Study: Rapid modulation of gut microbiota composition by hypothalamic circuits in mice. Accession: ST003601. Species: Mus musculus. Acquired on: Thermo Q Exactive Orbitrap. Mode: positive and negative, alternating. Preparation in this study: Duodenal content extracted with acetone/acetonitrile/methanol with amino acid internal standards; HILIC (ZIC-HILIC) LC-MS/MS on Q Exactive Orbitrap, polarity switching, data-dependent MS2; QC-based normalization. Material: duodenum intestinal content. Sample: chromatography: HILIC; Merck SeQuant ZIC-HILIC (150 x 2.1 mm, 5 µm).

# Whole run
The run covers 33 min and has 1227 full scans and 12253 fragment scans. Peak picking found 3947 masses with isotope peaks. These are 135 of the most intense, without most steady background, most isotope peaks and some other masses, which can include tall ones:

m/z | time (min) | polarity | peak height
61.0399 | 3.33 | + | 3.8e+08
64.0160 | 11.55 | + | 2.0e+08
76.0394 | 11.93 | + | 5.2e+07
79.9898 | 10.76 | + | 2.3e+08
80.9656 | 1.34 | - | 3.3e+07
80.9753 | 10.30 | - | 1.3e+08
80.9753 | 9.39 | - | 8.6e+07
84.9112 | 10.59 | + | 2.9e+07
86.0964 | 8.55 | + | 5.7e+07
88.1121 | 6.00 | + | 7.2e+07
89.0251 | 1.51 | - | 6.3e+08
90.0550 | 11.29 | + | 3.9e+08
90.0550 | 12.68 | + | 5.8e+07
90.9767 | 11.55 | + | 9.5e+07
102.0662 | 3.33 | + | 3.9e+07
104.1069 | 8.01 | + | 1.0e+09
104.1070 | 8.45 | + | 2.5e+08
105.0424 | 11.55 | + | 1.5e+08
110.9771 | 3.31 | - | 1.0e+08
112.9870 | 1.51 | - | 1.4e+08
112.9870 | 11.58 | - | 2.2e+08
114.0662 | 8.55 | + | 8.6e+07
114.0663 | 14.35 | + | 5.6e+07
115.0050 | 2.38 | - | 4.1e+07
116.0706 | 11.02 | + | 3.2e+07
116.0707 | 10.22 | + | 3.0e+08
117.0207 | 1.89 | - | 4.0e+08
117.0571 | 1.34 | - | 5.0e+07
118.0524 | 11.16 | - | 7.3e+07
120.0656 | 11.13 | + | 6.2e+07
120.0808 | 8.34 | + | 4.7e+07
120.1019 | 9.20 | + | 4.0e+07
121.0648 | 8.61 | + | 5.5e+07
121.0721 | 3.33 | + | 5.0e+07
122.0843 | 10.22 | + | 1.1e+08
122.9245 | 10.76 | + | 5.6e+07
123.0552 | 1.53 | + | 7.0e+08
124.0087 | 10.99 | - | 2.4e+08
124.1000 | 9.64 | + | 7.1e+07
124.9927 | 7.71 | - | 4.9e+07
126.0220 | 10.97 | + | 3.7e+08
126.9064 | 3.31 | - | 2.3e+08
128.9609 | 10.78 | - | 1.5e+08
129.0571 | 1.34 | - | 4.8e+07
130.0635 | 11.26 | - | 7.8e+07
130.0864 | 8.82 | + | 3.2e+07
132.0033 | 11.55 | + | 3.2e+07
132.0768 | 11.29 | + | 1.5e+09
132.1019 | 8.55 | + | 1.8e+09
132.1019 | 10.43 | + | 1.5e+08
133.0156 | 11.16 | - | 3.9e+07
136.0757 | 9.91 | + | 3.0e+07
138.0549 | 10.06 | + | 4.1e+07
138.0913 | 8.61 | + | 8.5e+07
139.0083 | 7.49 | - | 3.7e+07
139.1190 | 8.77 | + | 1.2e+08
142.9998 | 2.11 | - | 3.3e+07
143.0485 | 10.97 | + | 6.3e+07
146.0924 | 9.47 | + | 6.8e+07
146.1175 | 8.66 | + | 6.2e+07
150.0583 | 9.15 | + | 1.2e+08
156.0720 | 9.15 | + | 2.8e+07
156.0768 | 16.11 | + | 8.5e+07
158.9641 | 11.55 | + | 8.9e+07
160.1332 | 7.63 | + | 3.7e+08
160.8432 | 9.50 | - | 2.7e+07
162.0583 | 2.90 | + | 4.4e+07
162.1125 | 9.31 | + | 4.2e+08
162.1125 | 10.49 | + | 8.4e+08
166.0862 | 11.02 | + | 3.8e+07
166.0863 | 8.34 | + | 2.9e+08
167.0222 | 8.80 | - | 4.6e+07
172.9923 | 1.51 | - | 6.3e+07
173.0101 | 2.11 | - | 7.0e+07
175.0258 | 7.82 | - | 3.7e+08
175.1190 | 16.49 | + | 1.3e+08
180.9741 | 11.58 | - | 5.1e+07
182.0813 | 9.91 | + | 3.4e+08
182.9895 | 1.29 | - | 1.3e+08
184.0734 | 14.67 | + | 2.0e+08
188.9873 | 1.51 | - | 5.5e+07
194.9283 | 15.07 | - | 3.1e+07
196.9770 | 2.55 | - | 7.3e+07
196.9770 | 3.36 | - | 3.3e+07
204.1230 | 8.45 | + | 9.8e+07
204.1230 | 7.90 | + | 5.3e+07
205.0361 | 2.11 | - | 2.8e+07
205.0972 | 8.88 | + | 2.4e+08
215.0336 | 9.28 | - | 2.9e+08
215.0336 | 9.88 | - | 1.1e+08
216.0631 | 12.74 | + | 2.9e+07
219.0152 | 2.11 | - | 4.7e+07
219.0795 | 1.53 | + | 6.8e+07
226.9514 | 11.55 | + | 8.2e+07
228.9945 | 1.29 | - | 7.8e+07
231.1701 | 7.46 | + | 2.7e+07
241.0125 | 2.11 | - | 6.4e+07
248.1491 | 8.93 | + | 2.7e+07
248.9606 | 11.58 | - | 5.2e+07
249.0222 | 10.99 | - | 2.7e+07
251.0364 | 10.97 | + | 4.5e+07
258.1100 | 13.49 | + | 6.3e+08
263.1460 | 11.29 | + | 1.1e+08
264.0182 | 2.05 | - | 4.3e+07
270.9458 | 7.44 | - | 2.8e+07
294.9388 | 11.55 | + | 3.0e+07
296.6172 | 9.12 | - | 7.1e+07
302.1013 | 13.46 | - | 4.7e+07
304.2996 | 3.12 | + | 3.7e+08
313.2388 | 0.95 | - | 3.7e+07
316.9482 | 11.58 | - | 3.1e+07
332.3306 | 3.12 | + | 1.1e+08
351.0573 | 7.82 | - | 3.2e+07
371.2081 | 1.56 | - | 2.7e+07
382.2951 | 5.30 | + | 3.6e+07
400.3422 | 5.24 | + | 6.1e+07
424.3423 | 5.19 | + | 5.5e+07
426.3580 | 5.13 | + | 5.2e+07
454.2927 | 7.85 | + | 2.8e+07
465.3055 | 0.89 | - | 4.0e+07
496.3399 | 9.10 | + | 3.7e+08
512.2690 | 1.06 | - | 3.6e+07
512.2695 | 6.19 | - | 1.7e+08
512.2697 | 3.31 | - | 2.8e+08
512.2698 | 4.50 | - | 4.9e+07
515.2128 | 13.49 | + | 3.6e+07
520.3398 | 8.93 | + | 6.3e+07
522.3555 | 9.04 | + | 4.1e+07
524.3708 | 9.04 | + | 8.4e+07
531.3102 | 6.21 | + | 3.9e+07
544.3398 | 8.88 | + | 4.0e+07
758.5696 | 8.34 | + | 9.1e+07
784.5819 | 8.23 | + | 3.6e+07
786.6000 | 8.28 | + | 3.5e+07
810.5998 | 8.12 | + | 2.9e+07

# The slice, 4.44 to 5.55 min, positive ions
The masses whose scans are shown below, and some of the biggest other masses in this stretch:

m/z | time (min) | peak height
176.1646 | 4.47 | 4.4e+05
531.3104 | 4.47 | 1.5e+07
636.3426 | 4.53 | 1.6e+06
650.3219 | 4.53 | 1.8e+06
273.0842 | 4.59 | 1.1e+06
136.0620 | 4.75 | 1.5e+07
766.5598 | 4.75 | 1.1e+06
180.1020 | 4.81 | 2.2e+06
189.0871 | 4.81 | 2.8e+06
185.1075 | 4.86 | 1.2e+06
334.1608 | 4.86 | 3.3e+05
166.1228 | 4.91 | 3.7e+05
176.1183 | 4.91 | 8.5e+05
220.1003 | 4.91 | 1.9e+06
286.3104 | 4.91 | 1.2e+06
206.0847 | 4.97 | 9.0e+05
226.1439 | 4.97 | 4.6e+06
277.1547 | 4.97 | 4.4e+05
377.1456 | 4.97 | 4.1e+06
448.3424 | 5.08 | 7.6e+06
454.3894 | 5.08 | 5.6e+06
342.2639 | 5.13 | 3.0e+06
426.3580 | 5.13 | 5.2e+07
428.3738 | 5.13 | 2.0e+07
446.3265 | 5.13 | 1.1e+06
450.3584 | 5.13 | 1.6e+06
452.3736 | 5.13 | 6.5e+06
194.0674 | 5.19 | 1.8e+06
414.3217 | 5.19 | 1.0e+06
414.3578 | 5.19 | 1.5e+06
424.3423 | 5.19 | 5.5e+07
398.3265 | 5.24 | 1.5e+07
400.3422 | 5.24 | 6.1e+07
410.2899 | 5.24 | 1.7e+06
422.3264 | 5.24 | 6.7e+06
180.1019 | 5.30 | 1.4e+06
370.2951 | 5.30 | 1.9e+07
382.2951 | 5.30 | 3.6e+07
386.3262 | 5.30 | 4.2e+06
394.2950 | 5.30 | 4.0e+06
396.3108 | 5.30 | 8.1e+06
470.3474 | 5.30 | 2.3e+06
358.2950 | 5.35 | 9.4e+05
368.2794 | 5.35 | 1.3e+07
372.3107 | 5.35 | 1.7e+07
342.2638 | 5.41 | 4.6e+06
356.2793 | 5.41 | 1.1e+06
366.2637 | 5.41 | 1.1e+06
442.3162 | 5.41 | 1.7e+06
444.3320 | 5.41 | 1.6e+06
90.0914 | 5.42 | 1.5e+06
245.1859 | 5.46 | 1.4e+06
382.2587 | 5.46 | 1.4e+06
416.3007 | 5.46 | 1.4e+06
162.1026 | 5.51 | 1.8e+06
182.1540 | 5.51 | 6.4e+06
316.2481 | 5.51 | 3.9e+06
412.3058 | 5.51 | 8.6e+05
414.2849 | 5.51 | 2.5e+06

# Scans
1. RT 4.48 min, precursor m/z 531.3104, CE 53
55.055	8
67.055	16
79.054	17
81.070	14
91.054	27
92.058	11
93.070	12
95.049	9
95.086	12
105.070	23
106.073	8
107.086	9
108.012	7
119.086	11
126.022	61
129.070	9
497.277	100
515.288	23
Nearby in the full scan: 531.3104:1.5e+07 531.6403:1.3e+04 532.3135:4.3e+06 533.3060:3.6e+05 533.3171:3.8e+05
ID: Small ions: 129.070 C10H9+, 119.086 C9H11+, 107.086 C8H11+, 105.070 C8H9+, 95.086 C7H11+, 95.049 C6H7O+, 93.070 C7H9+, 91.054 C7H7+, 81.070 C6H9+, 79.054 C6H7+, 67.055 C5H7+, 55.055 C4H7+. Often a marker: 91.054 (benzyl or tropylium); isomers are possible. No formula scored well. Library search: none.

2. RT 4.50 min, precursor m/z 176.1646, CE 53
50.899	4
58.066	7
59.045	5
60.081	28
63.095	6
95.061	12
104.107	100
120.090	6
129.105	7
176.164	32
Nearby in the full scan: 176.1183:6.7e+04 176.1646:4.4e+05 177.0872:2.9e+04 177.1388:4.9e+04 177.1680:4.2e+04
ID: Ion formula C9H22NO2+; adduct and structure open.
Structure candidates for C9H22NO2 [M]+, most likely first:
- 2-(1-hydroxybutoxy)ethyl-trimethylazanium, CCCC(O)OCC[N+](C)(C)C, p=0.18
- CC(C)(CO)OCC[N+](C)(C)C (in silico), p=0.05
- none of these, p=0.77
Peak assignments:
- 176.164 precursor
- 104.107 C5H14NO+ loss of C4H8O
- 60.081 C3H10N+
- 58.066 C3H8N+

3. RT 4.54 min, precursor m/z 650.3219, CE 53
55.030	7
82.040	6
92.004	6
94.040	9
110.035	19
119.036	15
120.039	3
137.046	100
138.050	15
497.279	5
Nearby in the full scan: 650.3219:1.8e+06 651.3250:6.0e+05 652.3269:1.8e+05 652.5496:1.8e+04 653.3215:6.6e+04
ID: Small ions: 137.046 C5H5N4O+, 119.036 C5H3N4+, 110.035 C4H4N3O+, 94.040 C4H4N3+, 82.040 C3H4N3+, 55.030 C2H3N2+. Ranked ion formulas (unconfirmed): C31H48N5O8S+ 0.13. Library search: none.

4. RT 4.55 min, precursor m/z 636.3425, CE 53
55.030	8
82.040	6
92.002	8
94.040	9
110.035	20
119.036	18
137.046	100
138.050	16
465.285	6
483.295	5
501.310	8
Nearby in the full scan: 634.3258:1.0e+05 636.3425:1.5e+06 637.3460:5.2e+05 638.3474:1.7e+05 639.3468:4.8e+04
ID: Small ions: 137.046 C5H5N4O+, 119.036 C5H3N4+, 110.035 C4H4N3O+, 94.040 C4H4N3+, 82.040 C3H4N3+, 55.030 C2H3N2+. No formula scored well. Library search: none.

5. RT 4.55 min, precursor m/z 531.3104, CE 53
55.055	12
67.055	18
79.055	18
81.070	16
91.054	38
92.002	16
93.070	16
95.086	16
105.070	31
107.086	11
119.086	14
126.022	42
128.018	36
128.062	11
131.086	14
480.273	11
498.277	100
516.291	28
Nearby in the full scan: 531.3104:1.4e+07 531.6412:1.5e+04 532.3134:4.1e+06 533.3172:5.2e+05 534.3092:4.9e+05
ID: Tentative composition C26H47N2O7S+. This ion alone may not settle the call.
Peak assignments:
- 498.277 C25H42N2O6S+•
- 131.086 C10H11+
- 128.062 C10H8+•
- 128.018 CH6NO6+
- 126.022 C2H8NO3S+
- 119.086 C9H11+
- 107.086 C8H11+
- 105.070 C8H9+
- 95.086 C7H11+
- 93.070 C7H9+
- 91.054 C7H7+
- 81.070 C6H9+
- 79.055 C6H7+
- 67.055 C5H7+
- 55.055 C4H7+

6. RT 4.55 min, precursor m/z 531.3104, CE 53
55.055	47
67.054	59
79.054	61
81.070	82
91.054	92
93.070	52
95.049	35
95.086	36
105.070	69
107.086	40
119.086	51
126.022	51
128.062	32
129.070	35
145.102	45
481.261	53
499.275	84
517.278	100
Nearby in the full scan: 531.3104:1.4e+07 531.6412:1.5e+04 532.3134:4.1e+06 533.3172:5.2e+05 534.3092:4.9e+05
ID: Tentative composition C26H47N2O7S+. This ion alone may not settle the call.
Peak assignments:
- 145.102 C11H13+
- 129.070 C10H9+
- 128.062 C10H8+•
- 126.022 C2H8NO3S+
- 119.086 C9H11+
- 107.086 C8H11+
- 105.070 C8H9+
- 95.086 C7H11+
- 95.049 C6H7O+
- 93.070 C7H9+
- 91.054 C7H7+
- 81.070 C6H9+
- 79.054 C6H7+
- 67.054 C5H7+
- 55.055 C4H7+

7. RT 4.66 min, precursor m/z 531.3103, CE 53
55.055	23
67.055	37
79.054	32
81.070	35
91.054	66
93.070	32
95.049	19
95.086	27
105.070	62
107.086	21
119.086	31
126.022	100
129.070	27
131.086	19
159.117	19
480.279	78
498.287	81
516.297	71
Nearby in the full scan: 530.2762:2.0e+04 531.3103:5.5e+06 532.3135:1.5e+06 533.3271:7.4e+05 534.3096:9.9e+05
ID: Small ions: 159.117 C12H15+, 131.086 C10H11+, 129.070 C10H9+, 119.086 C9H11+, 107.086 C8H11+, 105.070 C8H9+, 95.086 C7H11+, 95.049 C6H7O+, 93.070 C7H9+, 91.054 C7H7+, 81.070 C6H9+, 79.054 C6H7+, 67.055 C5H7+, 55.055 C4H7+. Often a marker: 91.054 (benzyl or tropylium); isomers are possible. No formula scored well. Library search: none.

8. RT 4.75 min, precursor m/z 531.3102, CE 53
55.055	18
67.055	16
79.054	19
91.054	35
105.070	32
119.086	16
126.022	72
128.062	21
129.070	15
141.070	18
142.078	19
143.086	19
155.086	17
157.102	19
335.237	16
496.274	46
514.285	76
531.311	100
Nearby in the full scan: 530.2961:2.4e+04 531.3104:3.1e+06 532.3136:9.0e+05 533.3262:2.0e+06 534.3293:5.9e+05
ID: Mass differences fit NH3 to 514.285, H2O + NH3 to 496.274. Ranked ion formulas (unconfirmed): C26H47N2O7S+ 0.89. Top candidate: [M+NH4]+ of C26H43NO7S. Assuming C26H47N2O7S+: assigned ions: 514.285 C26H44NO7S+, 496.274 C26H42NO6S+, 157.102 C12H13+, 155.086 C12H11+, 143.086 C11H11+, 141.070 C11H9+, 129.070 C10H9+, 126.022 C2H8NO3S+, 119.086 C9H11+, 105.070 C8H9+, 91.054 C7H7+, 79.054 C6H7+, 67.055 C5H7+, 55.055 C4H7+. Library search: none. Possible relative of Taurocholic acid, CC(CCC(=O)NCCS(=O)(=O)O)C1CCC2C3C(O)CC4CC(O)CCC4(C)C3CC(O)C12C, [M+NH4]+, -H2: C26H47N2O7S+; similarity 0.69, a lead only.

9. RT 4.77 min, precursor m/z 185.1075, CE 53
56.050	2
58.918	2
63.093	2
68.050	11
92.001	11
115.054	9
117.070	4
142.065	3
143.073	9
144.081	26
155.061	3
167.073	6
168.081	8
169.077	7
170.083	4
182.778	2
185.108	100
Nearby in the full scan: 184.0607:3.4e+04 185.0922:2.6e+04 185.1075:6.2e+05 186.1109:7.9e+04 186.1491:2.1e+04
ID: Ion formula C12H13N2+; adduct and structure open.
Peak assignments:
- 185.108 precursor
- 170.083 C11H10N2+•
- 169.077 C11H9N2+ loss of CH4
- 168.081 C12H10N+ loss of NH3
- 167.073 C12H9N+•
- 155.061 C10H7N2+ loss of C2H6
- 144.081 C10H10N+ loss of C2H3N
- 143.073 C10H9N+•
- 142.065 C10H8N+ loss of C2H5N
- 117.070 C9H9+ loss of C3H4N2
- 115.054 C9H7+ loss of C3H6N2
- 68.050 C4H6N+
- 56.050 C3H6N+

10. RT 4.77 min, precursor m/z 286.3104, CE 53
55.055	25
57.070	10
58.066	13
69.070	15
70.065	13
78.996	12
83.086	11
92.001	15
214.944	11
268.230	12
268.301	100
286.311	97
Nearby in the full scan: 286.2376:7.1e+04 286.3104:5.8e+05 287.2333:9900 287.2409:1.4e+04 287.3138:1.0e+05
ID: C18H40NO+; most likely C18H39NO as [M+H]+. No structure assigned.
Peak assignments:
- 286.311 precursor
- 268.301 C18H38N+ loss of H2O
- 83.086 C6H11+
- 70.065 C4H8N+
- 69.070 C5H9+
- 58.066 C3H8N+
- 57.070 C4H9+
- 55.055 C4H7+

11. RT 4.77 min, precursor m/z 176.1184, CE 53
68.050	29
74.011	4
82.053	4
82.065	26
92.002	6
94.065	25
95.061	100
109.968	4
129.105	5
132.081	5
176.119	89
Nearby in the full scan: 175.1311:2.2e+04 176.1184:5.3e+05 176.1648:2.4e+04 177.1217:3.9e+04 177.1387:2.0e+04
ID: C10H14N3+; most likely C10H13N3 as [M+H]+. No structure assigned.
Peak assignments:
- 176.119 precursor
- 132.081 C9H10N+ loss of CH4N2
- 95.061 C5H7N2+ loss of C5H7N
- 94.065 C6H8N+ loss of C4H6N2
- 82.065 C5H8N+ loss of C5H6N2
- 68.050 C4H6N+

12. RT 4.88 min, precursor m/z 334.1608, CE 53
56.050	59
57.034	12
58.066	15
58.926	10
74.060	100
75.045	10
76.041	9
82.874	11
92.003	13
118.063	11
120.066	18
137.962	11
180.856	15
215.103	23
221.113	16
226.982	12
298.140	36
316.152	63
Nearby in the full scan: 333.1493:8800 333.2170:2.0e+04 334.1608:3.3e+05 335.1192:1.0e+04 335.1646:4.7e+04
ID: C13H24N3O7+; most likely C13H23N3O7 as [M+H]+. No structure assigned.
Peak assignments:
- 298.140 C13H20N3O5+ loss of 2 H2O
- 221.113 C8H17N2O5+
- 215.103 C9H15N2O4+
- 120.066 C4H10NO3+
- 75.045 C3H7O2+
- 74.060 C3H8NO+
- 58.066 C3H8N+
- 57.034 C3H5O+
- 56.050 C3H6N+

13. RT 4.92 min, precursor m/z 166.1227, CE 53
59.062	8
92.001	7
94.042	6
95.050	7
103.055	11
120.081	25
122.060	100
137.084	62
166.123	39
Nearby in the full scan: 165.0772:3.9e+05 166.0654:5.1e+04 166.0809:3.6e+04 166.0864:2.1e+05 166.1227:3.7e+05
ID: Ion formula C10H16NO+; adduct and structure open.
Peak assignments:
- 166.123 precursor
- 137.084 C8H11NO+•
- 122.060 C7H8NO+ loss of C3H8
- 120.081 C8H10N+ loss of C2H6O
- 103.055 C8H7+
- 95.050 C6H7O+ loss of C4H9N

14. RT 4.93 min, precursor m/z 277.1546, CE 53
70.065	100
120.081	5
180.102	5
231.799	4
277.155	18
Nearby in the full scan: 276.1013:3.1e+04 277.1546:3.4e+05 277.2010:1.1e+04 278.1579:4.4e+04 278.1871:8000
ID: [M+H]+ of C15H20N2O3; probably COC(=O)C(Cc1ccccc1)NC(=O)C1CCCN1 or a near isomer. Likely class: Carboxylic acids and derivatives.
Peak assignments:
- 277.155 precursor
- 180.102 C10H14NO2+ loss of C5H7NO
- 120.081 C8H10N+
- 70.065 C4H8N+

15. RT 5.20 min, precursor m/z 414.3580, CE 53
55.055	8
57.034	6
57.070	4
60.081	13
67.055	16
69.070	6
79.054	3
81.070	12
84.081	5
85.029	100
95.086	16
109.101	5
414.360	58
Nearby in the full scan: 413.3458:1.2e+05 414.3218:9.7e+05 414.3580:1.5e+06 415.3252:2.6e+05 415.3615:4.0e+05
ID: Ion formula C24H48NO4+; adduct and structure open. Likely class: Fatty Acyls.
Peak assignments:
- 414.360 precursor
- 109.101 C8H13+
- 95.086 C7H11+
- 85.029 C4H5O2+
- 84.081 C5H10N+
- 81.070 C6H9+
- 69.070 C5H9+
- 67.055 C5H7+
- 60.081 C3H10N+
- 57.034 C3H5O+
- 55.055 C4H7+

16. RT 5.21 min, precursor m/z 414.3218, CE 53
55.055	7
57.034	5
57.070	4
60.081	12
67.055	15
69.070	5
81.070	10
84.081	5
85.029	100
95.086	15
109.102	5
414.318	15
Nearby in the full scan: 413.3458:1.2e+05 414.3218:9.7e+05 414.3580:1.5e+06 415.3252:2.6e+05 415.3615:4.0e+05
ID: C23H44NO5+; most likely C23H43NO5 as [M+H]+. No structure assigned.
Peak assignments:
- 414.318 precursor
- 109.102 C8H13+
- 95.086 C7H11+
- 85.029 C4H5O2+
- 84.081 C5H10N+
- 81.070 C6H9+
- 69.070 C5H9+
- 67.055 C5H7+
- 60.081 C3H10N+
- 57.034 C3H5O+
- 55.055 C4H7+

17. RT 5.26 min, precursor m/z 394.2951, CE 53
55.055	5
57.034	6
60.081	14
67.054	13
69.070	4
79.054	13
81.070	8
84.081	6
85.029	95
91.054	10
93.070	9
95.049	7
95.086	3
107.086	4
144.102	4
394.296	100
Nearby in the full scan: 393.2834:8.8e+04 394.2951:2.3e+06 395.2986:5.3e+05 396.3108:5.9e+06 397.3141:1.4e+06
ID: acylcarnitine; CAR 16:3; C23H39NO4; [M+H]+. Double-bond position and branching are not determined.
Peak assignments:
- 394.296 precursor
- 95.049 C6H7O+
- 93.070 C7H9+
- 91.054 C7H7+
- 85.029 C4H5O2+
- 84.081 C5H10N+
- 81.070 C6H9+
- 79.054 C6H7+
- 69.070 C5H9+
- 67.054 C5H7+
- 60.081 C3H10N+
- 57.034 C3H5O+
- 55.055 C4H7+

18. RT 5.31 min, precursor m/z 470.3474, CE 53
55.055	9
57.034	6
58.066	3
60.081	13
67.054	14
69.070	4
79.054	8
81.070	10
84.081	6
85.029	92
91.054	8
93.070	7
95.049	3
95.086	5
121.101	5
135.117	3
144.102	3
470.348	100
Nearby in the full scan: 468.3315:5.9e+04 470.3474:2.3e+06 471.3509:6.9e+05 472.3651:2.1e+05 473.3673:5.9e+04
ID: [M+H]+ of CAR 19:2;O2, C26H47NO6 (rule-based lipid annotation).
Peak assignments:
- 470.348 precursor
- 121.101 C9H13+
- 95.086 C7H11+
- 93.070 C7H9+
- 91.054 C7H7+
- 85.029 C4H5O2+
- 84.081 C5H10N+
- 81.070 C6H9+
- 79.054 C6H7+
- 69.070 C5H9+
- 67.054 C5H7+
- 60.081 C3H10N+
- 57.034 C3H5O+
- 55.055 C4H7+

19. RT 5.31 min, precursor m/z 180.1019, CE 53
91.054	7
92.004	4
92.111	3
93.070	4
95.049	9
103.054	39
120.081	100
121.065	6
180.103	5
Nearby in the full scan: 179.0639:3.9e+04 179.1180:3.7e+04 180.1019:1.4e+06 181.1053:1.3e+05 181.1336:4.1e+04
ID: C10H14NO2+; most likely C10H13NO2 as [M+H]+. No structure assigned.
Structure candidates for C10H13NO2 [M+H]+, most likely first:
- Methyl l-phenylalaninate, COC(=O)C(N)Cc1ccccc1, p=0.38
- none of these, p=0.62
Peak assignments:
- 180.103 precursor
- 121.065 C8H9O+ loss of C2H5NO
- 120.081 C8H10N+ loss of C2H4O2
- 103.054 C8H7+ loss of C2H7NO2
- 95.049 C6H7O+ loss of C4H7NO
- 93.070 C7H9+ loss of C3H5NO2
- 91.054 C7H7+ loss of C3H7NO2

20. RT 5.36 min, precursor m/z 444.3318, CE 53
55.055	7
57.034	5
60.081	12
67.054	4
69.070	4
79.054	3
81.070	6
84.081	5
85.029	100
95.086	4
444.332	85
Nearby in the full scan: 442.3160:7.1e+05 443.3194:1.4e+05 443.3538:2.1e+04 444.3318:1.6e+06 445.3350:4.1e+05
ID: acylcarnitine; CAR 17:1;O2; C24H45NO6; [M+H]+. The places of the oxygens and of any double bond are not determined.
Peak assignments:
- 444.332 precursor
- 85.029 C4H5O2+
- 84.081 C5H10N+
- 81.070 C6H9+
- 69.070 C5H9+
- 60.081 C3H10N+
- 57.034 C3H5O+
- 55.055 C4H7+

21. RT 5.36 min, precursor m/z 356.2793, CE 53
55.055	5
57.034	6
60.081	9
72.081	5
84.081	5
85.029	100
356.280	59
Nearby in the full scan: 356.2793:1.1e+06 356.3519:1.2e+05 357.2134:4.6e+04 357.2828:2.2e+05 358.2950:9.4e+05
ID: Lipid: CAR 13:1 (C20H37NO4, [M+H]+).
Peak assignments:
- 356.280 precursor
- 85.029 C4H5O2+
- 84.081 C5H10N+
- 72.081 C4H10N+
- 60.081 C3H10N+
- 57.034 C3H5O+
- 55.055 C4H7+

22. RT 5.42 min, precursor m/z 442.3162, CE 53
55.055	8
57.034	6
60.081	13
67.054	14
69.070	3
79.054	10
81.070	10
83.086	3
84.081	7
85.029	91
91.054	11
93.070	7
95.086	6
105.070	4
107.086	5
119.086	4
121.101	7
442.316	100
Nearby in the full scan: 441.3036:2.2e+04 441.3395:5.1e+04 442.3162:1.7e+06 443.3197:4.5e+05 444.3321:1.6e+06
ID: CAR 17:2;O2, C24H43NO6, [M+H]+; acylcarnitine by its class-specific fragments.
Peak assignments:
- 442.316 precursor
- 121.101 C9H13+
- 119.086 C9H11+
- 107.086 C8H11+
- 105.070 C8H9+
- 95.086 C7H11+
- 93.070 C7H9+
- 91.054 C7H7+
- 85.029 C4H5O2+
- 84.081 C5H10N+
- 81.070 C6H9+
- 79.054 C6H7+
- 67.054 C5H7+
- 60.081 C3H10N+
- 57.034 C3H5O+
- 55.055 C4H7+

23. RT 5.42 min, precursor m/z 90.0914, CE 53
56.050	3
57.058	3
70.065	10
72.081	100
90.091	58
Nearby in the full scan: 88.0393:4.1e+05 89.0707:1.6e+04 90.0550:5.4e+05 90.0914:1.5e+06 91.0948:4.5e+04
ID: Ion formula C4H12NO+; adduct and structure open. Likely class: Organonitrogen compounds. May be an in-source fragment.
Peak assignments:
- 90.091 precursor
- 72.081 C4H10N+ loss of H2O

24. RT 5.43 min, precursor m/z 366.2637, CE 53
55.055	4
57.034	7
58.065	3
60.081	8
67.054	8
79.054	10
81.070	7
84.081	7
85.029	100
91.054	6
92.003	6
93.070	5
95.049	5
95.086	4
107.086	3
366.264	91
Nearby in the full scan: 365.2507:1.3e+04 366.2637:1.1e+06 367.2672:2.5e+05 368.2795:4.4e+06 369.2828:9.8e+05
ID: Ion formula C21H36NO4+; adduct and structure open. Likely class: Fatty Acyls.
Peak assignments:
- 366.264 precursor
- 95.086 C7H11+
- 95.049 C6H7O+
- 93.070 C7H9+
- 91.054 C7H7+
- 85.029 C4H5O2+
- 84.081 C5H10N+
- 81.070 C6H9+
- 79.054 C6H7+
- 67.054 C5H7+
- 60.081 C3H10N+
- 57.034 C3H5O+
- 55.055 C4H7+

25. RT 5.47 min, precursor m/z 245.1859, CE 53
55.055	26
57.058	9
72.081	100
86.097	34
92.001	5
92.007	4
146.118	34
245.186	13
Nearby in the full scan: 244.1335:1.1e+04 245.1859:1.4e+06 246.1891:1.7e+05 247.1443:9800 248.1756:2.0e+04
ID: C12H25N2O3+; most likely C12H24N2O3 as [M+H]+. No structure assigned.
Peak assignments:
- 245.186 precursor
- 146.118 C7H16NO2+ loss of C5H9NO
- 86.097 C5H12N+
- 72.081 C4H10N+
- 55.055 C4H7+

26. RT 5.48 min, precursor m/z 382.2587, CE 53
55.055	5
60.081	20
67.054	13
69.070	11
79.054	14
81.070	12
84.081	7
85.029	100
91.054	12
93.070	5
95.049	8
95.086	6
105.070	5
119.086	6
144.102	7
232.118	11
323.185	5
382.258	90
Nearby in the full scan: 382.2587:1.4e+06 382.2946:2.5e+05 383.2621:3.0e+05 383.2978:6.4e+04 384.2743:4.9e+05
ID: CAR 14:3;O, C21H35NO5, [M+H]+; acylcarnitine by its class-specific fragments. The places of the oxygens and of any double bond are not determined.
Peak assignments:
- 382.258 precursor
- 323.185 C18H27O5+ loss of C3H9N
- 232.118 C10H18NO5+
- 144.102 C7H14NO2+
- 119.086 C9H11+
- 105.070 C8H9+
- 95.086 C7H11+
- 95.049 C6H7O+
- 93.070 C7H9+
- 91.054 C7H7+
- 85.029 C4H5O2+
- 84.081 C5H10N+
- 81.070 C6H9+
- 79.054 C6H7+
- 69.070 C5H9+
- 67.054 C5H7+
- 60.081 C3H10N+
- 55.055 C4H7+

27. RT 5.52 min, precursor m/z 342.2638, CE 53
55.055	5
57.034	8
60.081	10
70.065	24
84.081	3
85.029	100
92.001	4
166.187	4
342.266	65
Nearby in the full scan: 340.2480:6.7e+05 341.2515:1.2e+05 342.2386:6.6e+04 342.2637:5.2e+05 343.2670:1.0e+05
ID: Ion formula C19H36NO4+; adduct and structure open.
Peak assignments:
- 342.266 precursor
- 85.029 C4H5O2+
- 70.065 C4H8N+
- 60.081 C3H10N+
- 57.034 C3H5O+
- 55.055 C4H7+

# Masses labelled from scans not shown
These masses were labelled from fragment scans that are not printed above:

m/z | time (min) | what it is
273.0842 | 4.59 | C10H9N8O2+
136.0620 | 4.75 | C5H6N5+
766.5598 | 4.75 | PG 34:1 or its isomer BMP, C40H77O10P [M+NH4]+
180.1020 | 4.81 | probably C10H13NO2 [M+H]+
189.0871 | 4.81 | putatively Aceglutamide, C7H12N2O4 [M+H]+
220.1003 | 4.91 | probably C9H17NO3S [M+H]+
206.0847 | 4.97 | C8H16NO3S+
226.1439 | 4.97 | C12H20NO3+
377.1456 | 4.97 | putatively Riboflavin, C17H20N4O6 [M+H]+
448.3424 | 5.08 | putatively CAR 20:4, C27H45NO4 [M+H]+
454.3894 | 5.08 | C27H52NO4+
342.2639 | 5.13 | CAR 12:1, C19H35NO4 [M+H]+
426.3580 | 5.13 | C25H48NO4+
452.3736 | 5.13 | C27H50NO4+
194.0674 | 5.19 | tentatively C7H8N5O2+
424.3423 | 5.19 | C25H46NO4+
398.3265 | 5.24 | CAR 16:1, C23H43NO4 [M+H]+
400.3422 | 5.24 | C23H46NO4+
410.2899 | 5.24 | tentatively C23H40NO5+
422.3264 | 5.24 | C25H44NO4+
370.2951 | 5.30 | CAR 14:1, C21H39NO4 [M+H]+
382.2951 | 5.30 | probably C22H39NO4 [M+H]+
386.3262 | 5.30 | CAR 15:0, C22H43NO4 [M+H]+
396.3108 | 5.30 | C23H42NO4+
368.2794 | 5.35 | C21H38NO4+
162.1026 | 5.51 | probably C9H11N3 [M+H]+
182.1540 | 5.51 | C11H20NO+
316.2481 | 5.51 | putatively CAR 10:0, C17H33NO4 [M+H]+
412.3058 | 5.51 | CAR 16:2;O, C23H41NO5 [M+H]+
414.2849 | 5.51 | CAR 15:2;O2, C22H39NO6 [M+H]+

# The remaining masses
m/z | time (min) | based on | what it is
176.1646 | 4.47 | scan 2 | C9H22NO2+
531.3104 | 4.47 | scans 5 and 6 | tentatively C26H47N2O7S+
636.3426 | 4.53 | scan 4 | no label
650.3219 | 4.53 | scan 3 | no label
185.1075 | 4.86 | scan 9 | C12H13N2+
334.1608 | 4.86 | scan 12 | probably C13H23N3O7 [M+H]+
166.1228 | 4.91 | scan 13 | C10H16NO+
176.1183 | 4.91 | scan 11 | probably C10H13N3 [M+H]+
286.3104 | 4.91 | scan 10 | probably C18H39NO [M+H]+
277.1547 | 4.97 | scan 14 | likely COC(=O)C(Cc1ccccc1)NC(=O)C1CCCN1 or an isomer, C15H20N2O3 [M+H]+
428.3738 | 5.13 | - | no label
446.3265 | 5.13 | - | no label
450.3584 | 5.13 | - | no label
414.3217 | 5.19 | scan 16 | probably C23H43NO5 [M+H]+
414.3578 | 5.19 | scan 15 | C24H48NO4+
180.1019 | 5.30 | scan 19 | probably C10H13NO2 [M+H]+
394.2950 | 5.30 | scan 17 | CAR 16:3, C23H39NO4 [M+H]+
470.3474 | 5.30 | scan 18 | CAR 19:2;O2, C26H47NO6 [M+H]+
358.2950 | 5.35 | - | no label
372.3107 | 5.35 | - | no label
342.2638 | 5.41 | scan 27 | C19H36NO4+
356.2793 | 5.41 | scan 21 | CAR 13:1, C20H37NO4 [M+H]+
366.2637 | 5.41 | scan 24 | C21H36NO4+
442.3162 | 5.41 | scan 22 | CAR 17:2;O2, C24H43NO6 [M+H]+
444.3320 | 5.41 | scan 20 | CAR 17:1;O2, C24H45NO6 [M+H]+
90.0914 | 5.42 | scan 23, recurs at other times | C4H12NO+ (perhaps background, or a peak's tail)
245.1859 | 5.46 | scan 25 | probably C12H24N2O3 [M+H]+
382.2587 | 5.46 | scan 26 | CAR 14:3;O, C21H35NO5 [M+H]+
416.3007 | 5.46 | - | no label